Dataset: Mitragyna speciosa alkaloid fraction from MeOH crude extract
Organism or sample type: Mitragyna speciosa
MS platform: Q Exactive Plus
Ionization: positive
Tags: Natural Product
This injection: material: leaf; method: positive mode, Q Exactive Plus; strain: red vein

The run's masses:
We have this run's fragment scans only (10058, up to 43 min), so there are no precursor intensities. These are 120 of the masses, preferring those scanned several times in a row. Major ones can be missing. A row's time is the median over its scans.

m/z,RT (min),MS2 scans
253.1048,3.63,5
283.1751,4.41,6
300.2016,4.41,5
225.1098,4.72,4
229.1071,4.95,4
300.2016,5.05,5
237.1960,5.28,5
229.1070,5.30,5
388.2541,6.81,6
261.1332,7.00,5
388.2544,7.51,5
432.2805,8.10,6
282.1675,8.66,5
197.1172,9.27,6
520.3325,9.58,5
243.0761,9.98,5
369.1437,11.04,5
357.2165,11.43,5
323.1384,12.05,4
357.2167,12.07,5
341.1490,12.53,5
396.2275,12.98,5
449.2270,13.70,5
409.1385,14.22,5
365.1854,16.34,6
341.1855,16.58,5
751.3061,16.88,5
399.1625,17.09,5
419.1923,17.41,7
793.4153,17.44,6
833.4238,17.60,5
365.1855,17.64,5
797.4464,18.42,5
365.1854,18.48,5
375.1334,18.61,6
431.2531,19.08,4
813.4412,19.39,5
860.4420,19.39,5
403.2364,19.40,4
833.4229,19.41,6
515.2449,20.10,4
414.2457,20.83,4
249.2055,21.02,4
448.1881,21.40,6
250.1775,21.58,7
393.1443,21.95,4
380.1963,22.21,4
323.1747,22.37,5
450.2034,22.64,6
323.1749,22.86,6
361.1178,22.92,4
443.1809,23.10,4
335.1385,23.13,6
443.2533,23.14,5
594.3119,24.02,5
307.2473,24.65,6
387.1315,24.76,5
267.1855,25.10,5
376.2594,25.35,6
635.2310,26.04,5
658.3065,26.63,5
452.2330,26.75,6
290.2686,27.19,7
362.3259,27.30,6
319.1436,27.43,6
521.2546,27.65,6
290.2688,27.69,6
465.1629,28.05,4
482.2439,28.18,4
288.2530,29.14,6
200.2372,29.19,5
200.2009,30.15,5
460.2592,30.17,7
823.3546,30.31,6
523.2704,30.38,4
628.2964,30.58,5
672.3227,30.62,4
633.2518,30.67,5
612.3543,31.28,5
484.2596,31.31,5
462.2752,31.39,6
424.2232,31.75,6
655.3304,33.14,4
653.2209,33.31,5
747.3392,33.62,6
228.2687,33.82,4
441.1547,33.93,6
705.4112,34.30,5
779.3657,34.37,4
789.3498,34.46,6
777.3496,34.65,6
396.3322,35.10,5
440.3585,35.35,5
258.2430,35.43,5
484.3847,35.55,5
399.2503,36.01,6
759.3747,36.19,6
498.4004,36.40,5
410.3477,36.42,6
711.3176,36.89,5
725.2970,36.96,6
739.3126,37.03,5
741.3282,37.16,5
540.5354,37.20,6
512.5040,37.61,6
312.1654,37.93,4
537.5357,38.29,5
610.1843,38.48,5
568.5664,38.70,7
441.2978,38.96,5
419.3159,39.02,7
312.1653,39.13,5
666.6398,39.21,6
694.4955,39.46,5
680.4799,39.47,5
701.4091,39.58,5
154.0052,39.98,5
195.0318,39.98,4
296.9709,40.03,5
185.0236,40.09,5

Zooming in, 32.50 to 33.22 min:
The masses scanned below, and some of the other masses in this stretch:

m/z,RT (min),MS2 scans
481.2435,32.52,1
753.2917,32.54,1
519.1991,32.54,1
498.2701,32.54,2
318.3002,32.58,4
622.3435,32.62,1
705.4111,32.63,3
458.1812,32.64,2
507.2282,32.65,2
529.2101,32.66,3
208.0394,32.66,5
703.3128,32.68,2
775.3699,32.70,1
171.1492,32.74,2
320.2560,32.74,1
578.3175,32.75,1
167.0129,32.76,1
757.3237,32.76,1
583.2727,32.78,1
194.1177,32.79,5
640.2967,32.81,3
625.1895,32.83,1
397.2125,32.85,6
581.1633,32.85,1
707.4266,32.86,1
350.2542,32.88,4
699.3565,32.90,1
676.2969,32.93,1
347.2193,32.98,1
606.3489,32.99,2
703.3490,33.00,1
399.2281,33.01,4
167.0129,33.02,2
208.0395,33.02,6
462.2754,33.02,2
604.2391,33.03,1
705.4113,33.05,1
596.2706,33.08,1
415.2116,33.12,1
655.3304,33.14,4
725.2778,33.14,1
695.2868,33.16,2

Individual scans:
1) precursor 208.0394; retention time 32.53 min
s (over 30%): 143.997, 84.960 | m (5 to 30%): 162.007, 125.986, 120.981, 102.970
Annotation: Likely calcium adduct ion: CaC7H10N3O2+. Confidence 0.80.

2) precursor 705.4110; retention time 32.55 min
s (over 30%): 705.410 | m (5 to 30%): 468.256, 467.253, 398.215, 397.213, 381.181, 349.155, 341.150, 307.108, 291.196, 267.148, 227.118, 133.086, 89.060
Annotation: Fragments with one fitting formula: 89.060 C4H9O2+. Often a marker: 89.060 (polyethylene glycol unit); isomers are possible.

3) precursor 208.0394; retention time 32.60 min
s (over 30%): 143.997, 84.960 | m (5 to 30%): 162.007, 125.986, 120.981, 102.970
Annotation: Likely calcium adduct ion: CaC7H10N3O2+. Confidence 0.80.

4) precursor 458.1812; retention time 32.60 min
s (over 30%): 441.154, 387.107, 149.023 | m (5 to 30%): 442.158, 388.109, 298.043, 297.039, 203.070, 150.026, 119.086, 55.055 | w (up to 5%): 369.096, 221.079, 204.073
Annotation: Ion C24H28NO8+, likely [M+NH4]+ of C24H24O8; structure open. Confidence 0.79.
Assigned peaks: m/z 55.055 C4H7+ | m/z 119.086 C9H11+ | m/z 149.023 C8H5O3+ | m/z 203.070 C12H11O3+ | m/z 297.039 C16H9O6+ | m/z 369.096 C20H17O7+ (loss of C4H11NO) | m/z 387.107 C20H19O8+ (loss of C4H9N) | m/z 441.154 C24H25O8+ (loss of NH3)
Structure candidates for C24H24O8 [M+NH4]+, most likely first: pharacine, O=C1OCCCCOC(=O)c2ccc(cc2)C(=O)OCCCCOC(=O)c2ccc1cc2 (50%) | O=C1OCCCCOC(=O)c2ccccc2C(=O)OCCCCOC(=O)c2ccccc21 (7%) | none of these (43%)

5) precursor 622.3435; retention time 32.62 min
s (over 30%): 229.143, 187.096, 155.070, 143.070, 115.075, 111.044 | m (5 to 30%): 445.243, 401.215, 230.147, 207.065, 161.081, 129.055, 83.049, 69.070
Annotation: Ion formula probably C29H52NO13+. Confidence 0.59.
Assigned peaks: m/z 69.070 C5H9+ | m/z 83.049 C5H7O+ | m/z 111.044 C6H7O2+ | m/z 115.075 C6H11O2+ | m/z 129.055 C6H9O3+ | m/z 143.070 C7H11O3+ | m/z 155.070 C8H11O3+ | m/z 161.081 C7H13O4+ | m/z 187.096 C9H15O4+ | m/z 207.065 C11H11O4+ | m/z 229.143 C12H21O4+ | m/z 401.215 C20H33O8+ | m/z 445.243 C22H37O9+

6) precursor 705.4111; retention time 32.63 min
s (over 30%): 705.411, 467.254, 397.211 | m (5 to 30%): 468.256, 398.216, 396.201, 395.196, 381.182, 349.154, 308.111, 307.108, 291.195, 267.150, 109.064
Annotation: Unassigned.

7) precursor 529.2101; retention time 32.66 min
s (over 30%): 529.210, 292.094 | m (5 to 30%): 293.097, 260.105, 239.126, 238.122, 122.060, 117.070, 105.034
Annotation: C32H30N2O4, [M+Na]+: Asperphenamate or an isomer (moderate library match). c1(CC(COC(=O)C(Cc2ccccc2)NC(=O)c2ccccc2)NC(=O)c2ccccc2)ccccc1.
Assigned peaks: m/z 105.034 C7H5O+ | m/z 117.070 C9H9+ | m/z 122.060 C7H8NO+ | m/z 238.122 C16H16NO+ | m/z 260.105 C16H15NNaO+ | m/z 292.094 C16H15NNaO3+ | m/z 529.210 C32H30N2NaO4+ (precursor)

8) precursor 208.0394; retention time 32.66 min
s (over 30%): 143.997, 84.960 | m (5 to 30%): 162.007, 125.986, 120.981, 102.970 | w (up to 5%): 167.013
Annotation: Likely calcium adduct ion: CaC7H10N3O2+. Confidence 0.80.

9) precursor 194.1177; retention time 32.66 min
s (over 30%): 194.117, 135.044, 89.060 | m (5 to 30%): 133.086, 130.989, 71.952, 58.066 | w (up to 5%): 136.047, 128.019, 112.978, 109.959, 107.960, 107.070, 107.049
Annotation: The ion is C11H16NO2+. A better scan would help confirm this. Confidence 0.98.
Assigned peaks: m/z 58.066 C3H8N+ | m/z 107.049 C7H7O+ (loss of C4H9NO) | m/z 135.044 C8H7O2+ (loss of C3H9N) | m/z 194.117 C11H16NO2+ (precursor)
Structure candidates for C11H16NO2 [M]+, most likely first: (4-carboxyphenyl)methyl-trimethylazanium, C[N+](C)(C)Cc1ccc(C(=O)O)cc1 (37%) | none of these (63%)

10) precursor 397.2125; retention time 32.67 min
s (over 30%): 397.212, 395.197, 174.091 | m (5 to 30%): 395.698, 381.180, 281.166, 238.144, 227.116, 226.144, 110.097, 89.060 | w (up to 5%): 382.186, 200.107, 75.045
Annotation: Ion C23H29N2O4+, likely [M+H]+ of C23H28N2O4; structure open. Confidence 0.91.
Assigned peaks: m/z 75.045 C3H7O2+ | m/z 110.097 C7H12N+ | m/z 174.091 C11H12NO+ | m/z 200.107 C13H14NO+ | m/z 226.144 C12H20NO3+ | m/z 227.116 C11H17NO4+• | m/z 238.144 C13H20NO3+ | m/z 281.166 C18H21N2O+ | m/z 381.180 C22H25N2O4+ (loss of CH4) | m/z 397.212 C23H29N2O4+ (precursor)
Structure candidates for C23H28N2O4 [M+H]+, most likely first: Paynantheine, C=CC1CN2CCc3c([nH]c4cccc(OC)c34)C2CC1C(=COC)C(=O)OC (31%) | none of these (69%)

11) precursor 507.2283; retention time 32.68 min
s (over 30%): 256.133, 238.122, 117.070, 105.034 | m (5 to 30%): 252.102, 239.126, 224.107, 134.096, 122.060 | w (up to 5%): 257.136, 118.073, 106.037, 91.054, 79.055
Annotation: Appears at about the same time as scan 7, and together they fit one molecule, C32H30N2O4, as [M+Na]+ there and [M+H]+ here. Asperphenamate, C32H30N2O4, [M+H]+, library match (level 2). SMILES O=C(NC(COC(=O)C(Cc1ccccc1)NC(=O)c1ccccc1)Cc1ccccc1)c1ccccc1. Compound class: Carboxylic acids and derivatives.
Assigned peaks: m/z 105.034 C7H5O+ benzoyl | m/z 117.070 C9H9+ | m/z 122.060 C7H8NO+ (*NC(=O)c1ccccc1) | m/z 134.096 C9H12N+ | m/z 224.107 C15H14NO+ (*C(Cc1ccccc1)NC(=O)c1ccccc1) | m/z 238.122 C16H16NO+ (*CC(Cc1ccccc1)NC(=O)c1ccccc1) | m/z 252.102 C16H14NO2+ | m/z 256.133 C16H18NO2+

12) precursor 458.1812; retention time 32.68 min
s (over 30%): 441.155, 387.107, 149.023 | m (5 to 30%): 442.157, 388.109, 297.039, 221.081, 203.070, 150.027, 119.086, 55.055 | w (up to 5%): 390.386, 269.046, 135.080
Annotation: Ion C24H28NO8+, likely [M+NH4]+ of C24H24O8; structure open. Confidence 0.79.
Assigned peaks: m/z 55.055 C4H7+ | m/z 119.086 C9H11+ | m/z 135.080 C9H11O+ | m/z 149.023 C8H5O3+ | m/z 203.070 C12H11O3+ | m/z 221.081 C12H13O4+ | m/z 269.046 C15H9O5+ | m/z 297.039 C16H9O6+ | m/z 387.107 C20H19O8+ (loss of C4H9N) | m/z 441.155 C24H25O8+ (loss of NH3)
Structure candidates for C24H24O8 [M+NH4]+, most likely first: pharacine, O=C1OCCCCOC(=O)c2ccc(cc2)C(=O)OCCCCOC(=O)c2ccc1cc2 (50%) | O=C1OCCCCOC(=O)c2ccccc2C(=O)OCCCCOC(=O)c2ccccc21 (7%) | none of these (43%)

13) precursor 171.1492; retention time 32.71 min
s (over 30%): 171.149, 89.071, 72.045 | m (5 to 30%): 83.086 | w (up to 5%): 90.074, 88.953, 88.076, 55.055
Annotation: Ion C9H19N2O+, likely [M+H]+ of C9H18N2O; structure open. Confidence 0.90.
Assigned peaks: m/z 55.055 C4H7+ | m/z 72.045 C3H6NO+ (loss of C6H13N) | m/z 83.086 C6H11+ (loss of C3H8N2O) | m/z 89.071 C3H9N2O+ (loss of C6H10) | m/z 171.149 C9H19N2O+ (precursor)
Structure candidates for C9H18N2O [M+H]+, most likely first: 3-Cyclohexyl-1,1-dimethylurea, CN(C)C(=O)NC1CCCCC1 (14%) | none of these (86%)

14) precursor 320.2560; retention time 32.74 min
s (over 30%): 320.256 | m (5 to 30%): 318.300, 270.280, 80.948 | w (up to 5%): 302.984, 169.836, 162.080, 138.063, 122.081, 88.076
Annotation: Fragments with one fitting formula: 122.081 C4H12NO3+, 88.076 C4H10NO+.

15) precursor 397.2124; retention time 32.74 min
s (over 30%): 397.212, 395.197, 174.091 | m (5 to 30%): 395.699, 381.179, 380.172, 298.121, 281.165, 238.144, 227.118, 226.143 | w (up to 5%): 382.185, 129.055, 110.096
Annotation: Ion C23H29N2O4+, likely [M+H]+ of C23H28N2O4; structure open. Confidence 0.95.
Assigned peaks: m/z 110.096 C7H12N+ | m/z 129.055 C6H9O3+ | m/z 174.091 C11H12NO+ | m/z 226.143 C12H20NO3+ | m/z 227.118 C14H15N2O+ | m/z 238.144 C13H20NO3+ | m/z 281.165 C18H21N2O+ | m/z 298.121 C18H18O4+• | m/z 381.179 C22H25N2O4+ (loss of CH4) | m/z 397.212 C23H29N2O4+ (precursor)
Structure candidates, most likely first: Paynantheine, C=CC1CN2CCc3c([nH]c4cccc(OC)c34)C2CC1C(=COC)C(=O)OC as [M+H]+ (8%) | 7-Hydroxymitragynine, CCC1CN2CCC3(O)C(=Nc4cccc(OC)c43)C2CC1C(=COC)C(=O)OC as [M+H-H2O]+ (8%) | none of these (84%)

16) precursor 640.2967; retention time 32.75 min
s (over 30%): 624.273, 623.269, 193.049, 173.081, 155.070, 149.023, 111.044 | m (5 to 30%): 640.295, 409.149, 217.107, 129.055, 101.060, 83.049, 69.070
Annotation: Losses from the precursor: NH3 to 623.269. Tentative formulas, best first: C31H46NO13+, score 0.81. The first would be C31H42O13 as [M+NH4]+. Under C31H46NO13+: assigned ions: 623.269 C31H43O13+, 409.149 C20H25O9+, 217.107 C10H17O5+, 193.049 C10H9O4+, 173.081 C8H13O4+, 155.070 C8H11O3+, 149.023 C8H5O3+, 129.055 C6H9O3+, 111.044 C6H7O2+, 101.060 C5H9O2+, 83.049 C5H7O+, 69.070 C5H9+.

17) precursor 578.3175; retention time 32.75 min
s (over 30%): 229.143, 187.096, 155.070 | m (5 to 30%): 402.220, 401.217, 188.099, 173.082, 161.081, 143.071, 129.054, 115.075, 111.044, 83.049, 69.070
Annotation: Fragments with one fitting formula: 143.071 C7H11O3+, 69.070 C5H9+.

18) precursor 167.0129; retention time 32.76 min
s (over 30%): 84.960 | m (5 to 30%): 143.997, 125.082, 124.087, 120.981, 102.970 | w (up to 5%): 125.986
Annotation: Likely inorganic or metal-containing ion. Confidence 0.80.

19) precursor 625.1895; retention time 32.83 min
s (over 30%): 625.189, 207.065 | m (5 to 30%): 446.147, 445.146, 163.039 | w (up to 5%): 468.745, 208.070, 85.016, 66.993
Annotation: Tentative formulas, best first: C27H33N2O15+, score 0.14.

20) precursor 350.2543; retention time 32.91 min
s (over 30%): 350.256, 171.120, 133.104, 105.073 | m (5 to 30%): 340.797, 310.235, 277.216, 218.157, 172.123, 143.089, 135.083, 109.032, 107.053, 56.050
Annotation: Fragments with one fitting formula: 56.050 C3H6N+.

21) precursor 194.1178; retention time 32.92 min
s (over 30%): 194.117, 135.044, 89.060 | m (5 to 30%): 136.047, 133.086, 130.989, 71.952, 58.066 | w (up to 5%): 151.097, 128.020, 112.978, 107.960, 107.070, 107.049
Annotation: The ion is C11H16NO2+. A better scan would help confirm this. Confidence 0.98.
Assigned peaks: m/z 58.066 C3H8N+ | m/z 107.049 C7H7O+ (loss of C4H9NO) | m/z 135.044 C8H7O2+ (loss of C3H9N) | m/z 194.117 C11H16NO2+ (precursor)
Structure candidates for C11H16NO2 [M]+, most likely first: (4-carboxyphenyl)methyl-trimethylazanium, C[N+](C)(C)Cc1ccc(C(=O)O)cc1 (37%) | none of these (63%)

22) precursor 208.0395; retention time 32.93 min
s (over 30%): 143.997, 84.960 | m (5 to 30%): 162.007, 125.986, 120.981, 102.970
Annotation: Likely calcium adduct ion: CaC7H10N3O2+. Confidence 0.80.

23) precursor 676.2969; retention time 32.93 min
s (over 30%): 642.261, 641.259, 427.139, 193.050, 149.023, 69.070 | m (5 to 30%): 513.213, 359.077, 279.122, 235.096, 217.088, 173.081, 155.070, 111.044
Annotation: Losses from the precursor: H2O + NH3 to 641.259. Fragments with one fitting formula: 69.070 C5H9+.

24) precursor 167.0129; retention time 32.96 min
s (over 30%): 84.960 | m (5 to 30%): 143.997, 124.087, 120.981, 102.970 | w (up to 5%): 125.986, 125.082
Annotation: Likely inorganic or metal-containing ion. Confidence 0.80.

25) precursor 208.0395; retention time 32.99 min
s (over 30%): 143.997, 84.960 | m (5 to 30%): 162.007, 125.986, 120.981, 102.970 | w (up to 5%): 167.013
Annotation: Likely calcium adduct ion: CaC7H10N3O2+. Confidence 0.80.

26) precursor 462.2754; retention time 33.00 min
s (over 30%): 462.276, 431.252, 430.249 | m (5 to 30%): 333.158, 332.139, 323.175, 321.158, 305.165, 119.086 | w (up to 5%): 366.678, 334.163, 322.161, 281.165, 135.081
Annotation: Ion formula probably C28H36N3O3+. Confidence 0.86.
Assigned peaks: m/z 119.086 C9H11+ | m/z 135.081 C9H11O+ | m/z 281.165 C18H21N2O+ | m/z 305.165 C20H21N2O+ | m/z 323.175 C20H23N2O2+ | m/z 332.139 C20H18N3O2+ | m/z 333.158 C21H21N2O2+ | m/z 430.249 C27H32N3O2+ (loss of CH4O) | m/z 462.276 C28H36N3O3+ (precursor)

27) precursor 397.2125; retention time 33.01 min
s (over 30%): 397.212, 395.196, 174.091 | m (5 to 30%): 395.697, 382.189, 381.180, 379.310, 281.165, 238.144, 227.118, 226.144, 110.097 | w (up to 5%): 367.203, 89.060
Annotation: Ion C23H29N2O4+, likely [M+H]+ of C23H28N2O4; structure open. Confidence 0.96.
Assigned peaks: m/z 110.097 C7H12N+ | m/z 174.091 C11H12NO+ | m/z 226.144 C12H20NO3+ | m/z 227.118 C14H15N2O+ | m/z 238.144 C13H20NO3+ | m/z 281.165 C18H21N2O+ | m/z 367.203 C22H27N2O3+ (loss of CH2O) | m/z 381.180 C22H25N2O4+ (loss of CH4) | m/z 382.189 C22H26N2O4+• | m/z 397.212 C23H29N2O4+ (precursor)
Structure candidates, most likely first: Paynantheine, C=CC1CN2CCc3c([nH]c4cccc(OC)c34)C2CC1C(=COC)C(=O)OC as [M+H]+ (8%) | 7-Hydroxymitragynine, CCC1CN2CCC3(O)C(=Nc4cccc(OC)c43)C2CC1C(=COC)C(=O)OC as [M+H-H2O]+ (8%) | none of these (84%)

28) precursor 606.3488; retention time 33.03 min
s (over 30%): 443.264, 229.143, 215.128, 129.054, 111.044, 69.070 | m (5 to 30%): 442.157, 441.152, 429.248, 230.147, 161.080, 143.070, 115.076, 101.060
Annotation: Ion C29H52NO12+, likely [M+NH4]+ of C29H48O12; structure open. Confidence 0.94. Likely class: Carboxylic acids and derivatives.
Assigned peaks: m/z 69.070 C5H9+ | m/z 101.060 C5H9O2+ | m/z 111.044 C6H7O2+ | m/z 115.076 C6H11O2+ | m/z 129.054 C6H9O3+ | m/z 143.070 C7H11O3+ | m/z 161.080 C7H13O4+ | m/z 215.128 C11H19O4+ | m/z 229.143 C12H21O4+ | m/z 429.248 C22H37O8+ | m/z 443.264 C23H39O8+

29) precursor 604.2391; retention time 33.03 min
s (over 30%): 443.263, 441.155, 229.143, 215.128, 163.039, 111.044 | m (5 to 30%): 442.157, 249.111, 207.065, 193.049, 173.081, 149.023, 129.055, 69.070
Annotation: Ion formula probably C30H38NO12+. Confidence 0.54.
Assigned peaks: m/z 69.070 C5H9+ | m/z 111.044 C6H7O2+ | m/z 129.055 C6H9O3+ | m/z 149.023 C8H5O3+ | m/z 163.039 C9H7O3+ | m/z 173.081 C8H13O4+ | m/z 193.049 C10H9O4+ | m/z 207.065 C11H11O4+ | m/z 215.128 C11H19O4+ | m/z 229.143 C12H21O4+ | m/z 249.111 C14H17O4+ | m/z 441.155 C24H25O8+

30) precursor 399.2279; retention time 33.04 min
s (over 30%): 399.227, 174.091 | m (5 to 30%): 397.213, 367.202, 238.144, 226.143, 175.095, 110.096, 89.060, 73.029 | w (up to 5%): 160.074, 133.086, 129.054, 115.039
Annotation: Tentative: Mitragynine (C23H30N2O4, [M+H]+), CCC1CN2CCc3c([nH]c4cccc(OC)c34)C2CC1C(=COC)C(=O)OC, or a close isomer. Class: Corynanthean-type alkaloids.
Assigned peaks: m/z 110.096 C7H12N+ | m/z 129.054 C6H9O3+ | m/z 174.091 C11H12NO+ | m/z 226.143 C12H20NO3+ | m/z 238.144 C13H20NO3+ | m/z 367.202 C22H27N2O3+ (loss of CH4O) | m/z 399.227 C23H31N2O4+ (precursor)

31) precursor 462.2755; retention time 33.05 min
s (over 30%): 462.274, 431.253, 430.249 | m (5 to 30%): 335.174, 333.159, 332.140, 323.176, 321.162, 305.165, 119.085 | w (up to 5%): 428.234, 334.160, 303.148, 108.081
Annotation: Ion formula probably C28H36N3O3+. Confidence 0.86.
Assigned peaks: m/z 108.081 C7H10N+ | m/z 119.085 C9H11+ | m/z 305.165 C20H21N2O+ | m/z 321.162 C20H21N2O2+ | m/z 323.176 C20H23N2O2+ | m/z 332.140 C20H18N3O2+ | m/z 333.159 C21H21N2O2+ | m/z 335.174 C21H23N2O2+ | m/z 428.234 C27H30N3O2+ | m/z 430.249 C27H32N3O2+ (loss of CH4O) | m/z 462.274 C28H36N3O3+ (precursor)

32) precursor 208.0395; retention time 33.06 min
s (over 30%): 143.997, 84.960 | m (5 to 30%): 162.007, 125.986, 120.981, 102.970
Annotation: Likely calcium adduct ion: CaC7H10N3O2+. Confidence 0.80.

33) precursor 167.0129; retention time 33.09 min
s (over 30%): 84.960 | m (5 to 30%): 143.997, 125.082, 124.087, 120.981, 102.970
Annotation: Likely inorganic or metal-containing ion. Confidence 0.80.

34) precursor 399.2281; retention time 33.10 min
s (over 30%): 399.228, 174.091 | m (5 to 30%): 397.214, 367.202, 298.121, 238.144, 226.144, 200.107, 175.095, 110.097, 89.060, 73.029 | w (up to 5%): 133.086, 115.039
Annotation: Tentative: Mitragynine (C23H30N2O4, [M+H]+), CCC1CN2CCc3c([nH]c4cccc(OC)c34)C2CC1C(=COC)C(=O)OC, or a close isomer.
Assigned peaks: m/z 110.097 C7H12N+ | m/z 174.091 C11H12NO+ | m/z 200.107 C13H14NO+ | m/z 226.144 C12H20NO3+ | m/z 238.144 C13H20NO3+ | m/z 367.202 C22H27N2O3+ (loss of CH4O) | m/z 399.228 C23H31N2O4+ (precursor)

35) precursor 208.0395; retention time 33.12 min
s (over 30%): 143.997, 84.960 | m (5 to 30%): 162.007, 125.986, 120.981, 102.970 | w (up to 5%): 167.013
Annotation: Likely calcium adduct ion: CaC7H10N3O2+. Confidence 0.80.

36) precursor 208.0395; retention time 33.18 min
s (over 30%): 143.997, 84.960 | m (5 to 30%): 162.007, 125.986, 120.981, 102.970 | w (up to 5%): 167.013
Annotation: Likely calcium adduct ion: CaC7H10N3O2+. Confidence 0.80.

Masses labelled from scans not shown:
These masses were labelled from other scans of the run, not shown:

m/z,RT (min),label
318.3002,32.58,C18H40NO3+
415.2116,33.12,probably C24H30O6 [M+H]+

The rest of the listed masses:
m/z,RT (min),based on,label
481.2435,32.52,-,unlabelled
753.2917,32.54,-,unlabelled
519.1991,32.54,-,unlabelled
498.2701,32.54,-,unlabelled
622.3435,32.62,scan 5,tentatively C29H52NO13+
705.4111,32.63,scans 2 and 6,unlabelled
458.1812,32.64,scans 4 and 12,probably C24H24O8 [M+NH4]+
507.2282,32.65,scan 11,"putatively Asperphenamate, C32H30N2O4 [M+H]+"
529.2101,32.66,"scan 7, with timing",probably [M+Na]+ of the molecule that gives 507.2282 (putatively Asperphenamate)
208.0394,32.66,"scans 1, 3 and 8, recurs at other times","probably a calcium adduct ion (perhaps background, or a peak's tail)"
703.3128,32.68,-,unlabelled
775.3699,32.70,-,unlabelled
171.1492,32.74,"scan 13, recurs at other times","probably C9H18N2O [M+H]+ (perhaps background, or a peak's tail)"
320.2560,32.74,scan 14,unlabelled
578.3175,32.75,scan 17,unlabelled
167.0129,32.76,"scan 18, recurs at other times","probably an inorganic or metal-containing ion (perhaps background, or a peak's tail)"
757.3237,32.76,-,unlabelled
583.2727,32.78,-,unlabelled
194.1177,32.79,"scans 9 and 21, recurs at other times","probably C11H16NO2+ (perhaps background, or a peak's tail)"
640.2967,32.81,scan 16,unlabelled
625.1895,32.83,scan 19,unlabelled
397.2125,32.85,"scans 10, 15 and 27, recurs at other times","probably C23H28N2O4 [M+H]+ (perhaps background, or a peak's tail)"
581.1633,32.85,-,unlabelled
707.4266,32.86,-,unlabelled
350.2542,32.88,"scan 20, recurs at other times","unlabelled (perhaps background, or a peak's tail)"
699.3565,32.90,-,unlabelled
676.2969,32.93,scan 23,unlabelled
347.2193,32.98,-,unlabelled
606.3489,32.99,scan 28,probably C29H48O12 [M+NH4]+
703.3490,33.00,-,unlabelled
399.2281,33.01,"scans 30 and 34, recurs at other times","tentatively Mitragynine or an isomer, C23H30N2O4 [M+H]+ (perhaps background, or a peak's tail)"
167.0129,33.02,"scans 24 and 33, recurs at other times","probably an inorganic or metal-containing ion (perhaps background, or a peak's tail)"
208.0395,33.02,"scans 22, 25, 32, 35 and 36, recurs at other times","probably a calcium adduct ion (perhaps background, or a peak's tail)"
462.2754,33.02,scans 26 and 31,tentatively C28H36N3O3+
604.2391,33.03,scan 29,tentatively C30H38NO12+
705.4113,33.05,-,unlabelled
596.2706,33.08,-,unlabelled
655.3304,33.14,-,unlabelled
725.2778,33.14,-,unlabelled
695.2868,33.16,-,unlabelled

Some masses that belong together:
- At 32.65 min, 2 masses probably come from one molecule, putatively Asperphenamate (C32H30N2O4): 507.2282 [M+H]+ and 529.2101 [M+Na]+.